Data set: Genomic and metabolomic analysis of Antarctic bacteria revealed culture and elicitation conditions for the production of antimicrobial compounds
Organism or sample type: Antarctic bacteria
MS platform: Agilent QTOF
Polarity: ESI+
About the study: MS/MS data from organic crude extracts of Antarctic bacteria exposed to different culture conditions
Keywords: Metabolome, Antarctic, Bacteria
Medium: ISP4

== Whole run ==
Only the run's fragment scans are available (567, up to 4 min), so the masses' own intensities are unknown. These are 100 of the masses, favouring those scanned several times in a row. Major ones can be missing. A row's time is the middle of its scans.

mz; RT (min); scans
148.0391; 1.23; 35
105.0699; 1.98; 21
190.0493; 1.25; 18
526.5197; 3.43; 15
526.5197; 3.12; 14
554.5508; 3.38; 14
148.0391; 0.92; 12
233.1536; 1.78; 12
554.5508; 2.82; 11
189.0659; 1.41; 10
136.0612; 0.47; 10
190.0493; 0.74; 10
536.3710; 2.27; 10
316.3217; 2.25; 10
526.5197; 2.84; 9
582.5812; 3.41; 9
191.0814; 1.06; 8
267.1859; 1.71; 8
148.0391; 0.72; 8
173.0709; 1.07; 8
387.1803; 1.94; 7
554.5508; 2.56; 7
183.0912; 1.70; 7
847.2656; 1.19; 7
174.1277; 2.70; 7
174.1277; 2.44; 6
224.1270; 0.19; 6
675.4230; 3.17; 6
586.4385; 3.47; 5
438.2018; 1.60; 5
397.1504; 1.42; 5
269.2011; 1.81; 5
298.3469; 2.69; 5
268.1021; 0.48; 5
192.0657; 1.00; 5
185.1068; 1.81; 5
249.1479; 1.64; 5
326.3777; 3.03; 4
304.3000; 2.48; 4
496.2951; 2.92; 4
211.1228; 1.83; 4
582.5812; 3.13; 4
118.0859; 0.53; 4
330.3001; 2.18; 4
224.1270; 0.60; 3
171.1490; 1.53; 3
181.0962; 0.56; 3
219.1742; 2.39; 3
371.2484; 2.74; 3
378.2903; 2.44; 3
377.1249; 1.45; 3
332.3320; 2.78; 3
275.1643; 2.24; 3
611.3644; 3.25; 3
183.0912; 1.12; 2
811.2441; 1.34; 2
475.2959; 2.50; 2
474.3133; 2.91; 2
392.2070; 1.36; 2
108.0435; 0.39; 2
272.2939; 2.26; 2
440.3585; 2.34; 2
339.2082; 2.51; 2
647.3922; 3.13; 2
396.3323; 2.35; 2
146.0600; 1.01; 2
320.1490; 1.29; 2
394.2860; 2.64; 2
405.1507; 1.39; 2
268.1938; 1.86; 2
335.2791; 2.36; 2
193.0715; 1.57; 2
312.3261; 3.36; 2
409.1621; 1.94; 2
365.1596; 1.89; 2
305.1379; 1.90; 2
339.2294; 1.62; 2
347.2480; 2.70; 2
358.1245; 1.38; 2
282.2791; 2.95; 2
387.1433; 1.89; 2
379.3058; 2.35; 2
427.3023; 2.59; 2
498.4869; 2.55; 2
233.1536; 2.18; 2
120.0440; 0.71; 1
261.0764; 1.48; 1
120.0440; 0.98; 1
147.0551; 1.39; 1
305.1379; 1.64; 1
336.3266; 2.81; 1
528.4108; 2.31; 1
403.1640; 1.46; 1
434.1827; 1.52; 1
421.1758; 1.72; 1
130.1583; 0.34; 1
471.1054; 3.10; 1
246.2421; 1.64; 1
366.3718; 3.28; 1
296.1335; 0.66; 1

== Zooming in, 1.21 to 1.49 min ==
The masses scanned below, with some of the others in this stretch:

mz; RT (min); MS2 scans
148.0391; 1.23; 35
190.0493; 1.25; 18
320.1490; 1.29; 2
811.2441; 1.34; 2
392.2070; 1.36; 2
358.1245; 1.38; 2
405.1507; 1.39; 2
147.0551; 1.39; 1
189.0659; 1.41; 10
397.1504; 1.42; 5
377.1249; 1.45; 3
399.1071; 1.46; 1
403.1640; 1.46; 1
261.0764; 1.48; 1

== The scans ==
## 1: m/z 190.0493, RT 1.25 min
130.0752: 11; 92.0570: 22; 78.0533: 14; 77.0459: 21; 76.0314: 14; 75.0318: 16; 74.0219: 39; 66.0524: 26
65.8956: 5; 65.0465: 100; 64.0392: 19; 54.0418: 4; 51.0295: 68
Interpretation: Unknown.

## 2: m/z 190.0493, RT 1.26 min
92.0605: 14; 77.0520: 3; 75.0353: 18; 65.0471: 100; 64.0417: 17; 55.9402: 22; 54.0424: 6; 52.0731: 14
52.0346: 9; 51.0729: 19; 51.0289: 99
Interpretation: Ion formula probably C10H8NO3+. This ion alone may not settle the call. Some main peaks are unassigned, so the spectrum may be mixed.

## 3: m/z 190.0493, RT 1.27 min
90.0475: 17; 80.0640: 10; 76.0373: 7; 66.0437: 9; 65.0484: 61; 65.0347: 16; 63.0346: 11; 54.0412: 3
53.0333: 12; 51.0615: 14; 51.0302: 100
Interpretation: Ion formula probably C10H8NO3+. This ion alone may not settle the call.

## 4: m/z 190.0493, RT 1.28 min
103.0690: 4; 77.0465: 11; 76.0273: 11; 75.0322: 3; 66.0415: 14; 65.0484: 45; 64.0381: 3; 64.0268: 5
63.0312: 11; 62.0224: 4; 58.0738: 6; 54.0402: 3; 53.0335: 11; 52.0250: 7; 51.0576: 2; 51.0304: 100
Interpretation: Ion formula probably C10H8NO3+. This ion alone may not settle the call.

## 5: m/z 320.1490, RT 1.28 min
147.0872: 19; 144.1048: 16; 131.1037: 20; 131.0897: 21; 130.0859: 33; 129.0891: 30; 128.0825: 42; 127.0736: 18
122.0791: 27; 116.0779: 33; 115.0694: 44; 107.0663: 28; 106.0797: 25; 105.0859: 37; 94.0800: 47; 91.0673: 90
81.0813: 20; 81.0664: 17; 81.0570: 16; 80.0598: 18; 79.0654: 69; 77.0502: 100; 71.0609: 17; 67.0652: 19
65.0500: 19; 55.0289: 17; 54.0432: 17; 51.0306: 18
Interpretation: Ion formula probably C17H22NO5+. This scan alone may not settle the call. Some main peaks are unassigned, so the spectrum may be mixed.

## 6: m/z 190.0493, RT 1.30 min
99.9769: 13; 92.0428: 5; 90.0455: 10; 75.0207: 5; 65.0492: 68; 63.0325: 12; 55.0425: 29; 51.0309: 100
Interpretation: Ion formula probably C10H8NO3+. This ion alone may not settle the call.

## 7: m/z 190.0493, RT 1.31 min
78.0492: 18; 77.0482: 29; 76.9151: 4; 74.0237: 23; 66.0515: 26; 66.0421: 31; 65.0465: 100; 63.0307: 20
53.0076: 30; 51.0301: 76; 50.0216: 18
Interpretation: Ion formula probably C10H8NO3+. This ion alone may not settle the call.

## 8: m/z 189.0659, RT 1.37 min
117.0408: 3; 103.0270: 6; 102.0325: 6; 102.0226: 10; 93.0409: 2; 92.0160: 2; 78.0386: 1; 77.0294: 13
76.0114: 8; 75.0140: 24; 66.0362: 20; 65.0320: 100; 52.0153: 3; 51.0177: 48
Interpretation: The ion is C10H9N2O2+. This scan alone may not settle the call. Some main peaks are unassigned, so the spectrum may be mixed.

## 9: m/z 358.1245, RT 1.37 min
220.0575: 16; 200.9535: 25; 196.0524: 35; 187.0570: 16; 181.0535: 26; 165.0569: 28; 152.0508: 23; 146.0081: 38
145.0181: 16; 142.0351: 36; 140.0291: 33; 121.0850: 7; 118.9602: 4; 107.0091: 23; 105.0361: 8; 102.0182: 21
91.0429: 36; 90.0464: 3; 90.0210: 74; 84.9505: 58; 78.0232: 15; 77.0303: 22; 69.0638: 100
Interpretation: Fragments with one fitting formula: 121.0850 C5H13O3+, 102.0182 C3H4NO3+.

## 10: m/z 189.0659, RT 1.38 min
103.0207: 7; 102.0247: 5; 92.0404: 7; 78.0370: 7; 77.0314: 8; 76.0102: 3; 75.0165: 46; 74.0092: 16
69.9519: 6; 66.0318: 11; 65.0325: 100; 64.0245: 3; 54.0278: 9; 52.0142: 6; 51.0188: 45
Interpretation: The ion is C10H9N2O2+. This scan alone may not settle the call. Some main peaks are unassigned, so the spectrum may be mixed.

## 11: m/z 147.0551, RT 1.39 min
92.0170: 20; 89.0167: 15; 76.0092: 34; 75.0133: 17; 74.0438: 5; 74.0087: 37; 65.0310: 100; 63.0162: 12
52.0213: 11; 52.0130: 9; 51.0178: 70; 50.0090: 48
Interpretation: The ion is C8H7N2O+. This scan alone may not settle the call. Some main peaks are unassigned, so the spectrum may be mixed.

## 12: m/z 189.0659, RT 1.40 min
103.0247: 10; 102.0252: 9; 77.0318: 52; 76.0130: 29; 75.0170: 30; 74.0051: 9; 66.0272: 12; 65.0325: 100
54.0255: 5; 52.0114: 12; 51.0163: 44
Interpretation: The ion is C10H9N2O2+. This scan alone may not settle the call. Some main peaks are unassigned, so the spectrum may be mixed.

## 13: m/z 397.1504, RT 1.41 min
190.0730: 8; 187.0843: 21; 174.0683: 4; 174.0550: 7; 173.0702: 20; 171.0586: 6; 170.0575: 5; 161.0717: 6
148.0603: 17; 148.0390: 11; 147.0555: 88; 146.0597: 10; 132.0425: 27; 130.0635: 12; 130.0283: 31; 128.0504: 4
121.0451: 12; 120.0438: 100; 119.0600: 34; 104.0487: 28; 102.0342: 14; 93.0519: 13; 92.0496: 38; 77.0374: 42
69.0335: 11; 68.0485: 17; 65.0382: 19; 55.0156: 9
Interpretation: Ion formula probably C20H21N4O5+.
Structure candidates for C20H20N4O5 [M+H]+, most likely first: CC(O)(C(=O)Nc1ccccc1C(N)=O)C(C)(O)c1nc2ccccc2c(=O)[nH]1 22% | none of these 78%
Peaks: 65.0382 C5H5+ | 68.0485 C4H6N+ | 69.0335 C4H5O+ | 77.0374 C6H5+ | 92.0496 C6H6N+ | 102.0342 C7H4N+ | 104.0487 C7H6N+ | 119.0600 C7H7N2+ | 120.0438 C7H6NO+ | 130.0635 C9H8N+ | 146.0597 C9H8NO+ | 147.0555 C8H7N2O+ | 148.0390 C8H6NO2+ | 161.0717 C9H9N2O+ | 173.0702 C10H9N2O+ | 174.0550 C10H8NO2+ | 187.0843 C11H11N2O+

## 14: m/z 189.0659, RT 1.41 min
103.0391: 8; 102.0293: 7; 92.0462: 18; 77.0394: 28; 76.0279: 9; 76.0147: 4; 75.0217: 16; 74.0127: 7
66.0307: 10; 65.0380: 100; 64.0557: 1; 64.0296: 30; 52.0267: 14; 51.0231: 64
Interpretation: C10H9N2O2+; most likely C10H8N2O2 as [M+H]+. No structure assigned.
Structure candidates for C10H8N2O2 [M+H]+, most likely first: 6-hydroxy-2-phenylpyridazin-3-one, O=c1ccc(O)nn1-c1ccccc1 18% | 2-Acetyl-4(3H)-quinazolinone, CC(=O)c1nc2ccccc2c(=O)[nH]1 6% | none of these 76%
Peaks: 51.0231 C4H3+ | 65.0380 C5H5+ | 77.0394 C6H5+

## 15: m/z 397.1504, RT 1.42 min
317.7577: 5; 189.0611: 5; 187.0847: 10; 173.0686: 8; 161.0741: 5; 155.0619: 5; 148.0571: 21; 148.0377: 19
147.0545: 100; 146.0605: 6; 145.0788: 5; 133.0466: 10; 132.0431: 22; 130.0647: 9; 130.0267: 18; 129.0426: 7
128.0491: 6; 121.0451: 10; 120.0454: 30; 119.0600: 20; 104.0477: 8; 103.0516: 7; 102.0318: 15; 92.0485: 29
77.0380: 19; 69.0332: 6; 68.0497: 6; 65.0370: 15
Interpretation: Ion formula probably C20H21N4O5+.
Structure candidates for C20H20N4O5 [M+H]+, most likely first: CC(O)(C(=O)Nc1ccccc1C(N)=O)C(C)(O)c1nc2ccccc2c(=O)[nH]1 22% | none of these 78%
Peaks: 65.0370 C5H5+ | 68.0497 C4H6N+ | 69.0332 C4H5O+ | 77.0380 C6H5+ | 92.0485 C6H6N+ | 104.0477 C7H6N+ | 119.0600 C7H7N2+ | 120.0454 C7H6NO+ | 128.0491 C9H6N+ | 130.0647 C9H8N+ | 132.0431 C8H6NO+ | 146.0605 C9H8NO+ | 147.0545 C8H7N2O+ | 187.0847 C11H11N2O+ | 189.0611 C5H9N4O4+

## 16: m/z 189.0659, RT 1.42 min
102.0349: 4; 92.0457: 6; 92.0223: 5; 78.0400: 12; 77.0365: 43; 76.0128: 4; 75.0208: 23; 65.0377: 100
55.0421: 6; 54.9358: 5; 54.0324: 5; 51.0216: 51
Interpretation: C10H9N2O2+; most likely C10H8N2O2 as [M+H]+. No structure assigned.
Structure candidates for C10H8N2O2 [M+H]+, most likely first: 6-hydroxy-2-phenylpyridazin-3-one, O=c1ccc(O)nn1-c1ccccc1 18% | 2-Acetyl-4(3H)-quinazolinone, CC(=O)c1nc2ccccc2c(=O)[nH]1 6% | none of these 76%
Peaks: 51.0216 C4H3+ | 54.0324 C3H4N+ | 65.0377 C5H5+

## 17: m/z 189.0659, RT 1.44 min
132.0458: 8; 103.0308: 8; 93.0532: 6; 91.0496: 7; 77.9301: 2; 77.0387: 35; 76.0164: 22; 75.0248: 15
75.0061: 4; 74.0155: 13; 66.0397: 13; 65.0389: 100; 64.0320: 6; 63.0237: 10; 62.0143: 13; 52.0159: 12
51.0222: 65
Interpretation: C10H9N2O2+; most likely C10H8N2O2 as [M+H]+. No structure assigned.
Structure candidates for C10H8N2O2 [M+H]+, most likely first: 6-hydroxy-2-phenylpyridazin-3-one, O=c1ccc(O)nn1-c1ccccc1 18% | 2-Acetyl-4(3H)-quinazolinone, CC(=O)c1nc2ccccc2c(=O)[nH]1 6% | none of these 76%
Peaks: 51.0222 C4H3+ | 63.0237 C5H3+ | 65.0389 C5H5+ | 77.0387 C6H5+

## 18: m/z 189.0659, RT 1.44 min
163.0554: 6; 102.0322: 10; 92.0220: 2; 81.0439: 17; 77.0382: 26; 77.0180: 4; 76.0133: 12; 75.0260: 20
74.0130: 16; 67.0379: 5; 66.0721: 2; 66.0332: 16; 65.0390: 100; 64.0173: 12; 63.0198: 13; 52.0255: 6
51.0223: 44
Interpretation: C10H9N2O2+; most likely C10H8N2O2 as [M+H]+. No structure assigned.
Structure candidates for C10H8N2O2 [M+H]+, most likely first: 6-hydroxy-2-phenylpyridazin-3-one, O=c1ccc(O)nn1-c1ccccc1 18% | 2-Acetyl-4(3H)-quinazolinone, CC(=O)c1nc2ccccc2c(=O)[nH]1 6% | none of these 76%
Peaks: 51.0223 C4H3+ | 64.0173 C4H2N+ | 65.0390 C5H5+ | 66.0332 C4H4N+ | 77.0382 C6H5+ | 81.0439 C4H5N2+ | 102.0322 C7H4N+ loss of C3H5NO2

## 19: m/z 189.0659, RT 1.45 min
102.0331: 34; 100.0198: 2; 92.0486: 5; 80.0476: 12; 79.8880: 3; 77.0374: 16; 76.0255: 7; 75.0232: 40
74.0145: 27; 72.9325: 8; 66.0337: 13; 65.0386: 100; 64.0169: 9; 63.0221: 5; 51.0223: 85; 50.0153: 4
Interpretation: C10H9N2O2+; most likely C10H8N2O2 as [M+H]+. No structure assigned.
Structure candidates for C10H8N2O2 [M+H]+, most likely first: 6-hydroxy-2-phenylpyridazin-3-one, O=c1ccc(O)nn1-c1ccccc1 18% | 2-Acetyl-4(3H)-quinazolinone, CC(=O)c1nc2ccccc2c(=O)[nH]1 6% | none of these 76%
Peaks: 51.0223 C4H3+ | 63.0221 C5H3+ | 64.0169 C4H2N+ | 65.0386 C5H5+ | 66.0337 C4H4N+ | 77.0374 C6H5+ | 92.0486 C6H6N+ loss of C4H3NO2 | 102.0331 C7H4N+ loss of C3H5NO2

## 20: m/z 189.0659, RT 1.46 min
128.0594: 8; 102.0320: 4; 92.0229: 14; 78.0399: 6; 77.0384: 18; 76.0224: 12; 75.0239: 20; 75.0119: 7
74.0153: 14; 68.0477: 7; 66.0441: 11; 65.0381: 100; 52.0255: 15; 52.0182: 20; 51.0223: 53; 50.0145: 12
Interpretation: C10H9N2O2+; most likely C10H8N2O2 as [M+H]+. No structure assigned.
Structure candidates for C10H8N2O2 [M+H]+, most likely first: 6-hydroxy-2-phenylpyridazin-3-one, O=c1ccc(O)nn1-c1ccccc1 18% | 2-Acetyl-4(3H)-quinazolinone, CC(=O)c1nc2ccccc2c(=O)[nH]1 6% | none of these 76%
Peaks: 51.0223 C4H3+ | 52.0182 C3H2N+ | 65.0381 C5H5+ | 68.0477 C4H6N+ | 77.0384 C6H5+ | 102.0320 C7H4N+ loss of C3H5NO2

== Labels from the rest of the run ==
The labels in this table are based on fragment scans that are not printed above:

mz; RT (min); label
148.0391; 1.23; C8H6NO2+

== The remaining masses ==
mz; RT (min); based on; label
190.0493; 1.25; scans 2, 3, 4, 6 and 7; tentatively C10H8NO3+ (the spectrum may be mixed)
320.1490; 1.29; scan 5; tentatively C17H22NO5+ (the spectrum may be mixed)
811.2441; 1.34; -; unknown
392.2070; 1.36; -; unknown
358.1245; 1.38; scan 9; unknown
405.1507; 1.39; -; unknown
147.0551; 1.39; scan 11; probably C8H7N2O+ (the spectrum may be mixed)
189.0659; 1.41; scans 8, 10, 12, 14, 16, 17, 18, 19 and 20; probably C10H8N2O2 [M+H]+
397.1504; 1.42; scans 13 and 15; tentatively C20H21N4O5+
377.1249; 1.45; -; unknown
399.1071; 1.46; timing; probably [2M+Na]+ of the molecule that gives 189.0659 (C10H8N2O2)
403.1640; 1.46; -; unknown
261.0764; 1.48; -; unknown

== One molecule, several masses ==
- At 1.41 min, 2 masses probably come from one molecule, C10H8N2O2: 189.0659 [M+H]+ and 399.1071 [2M+Na]+.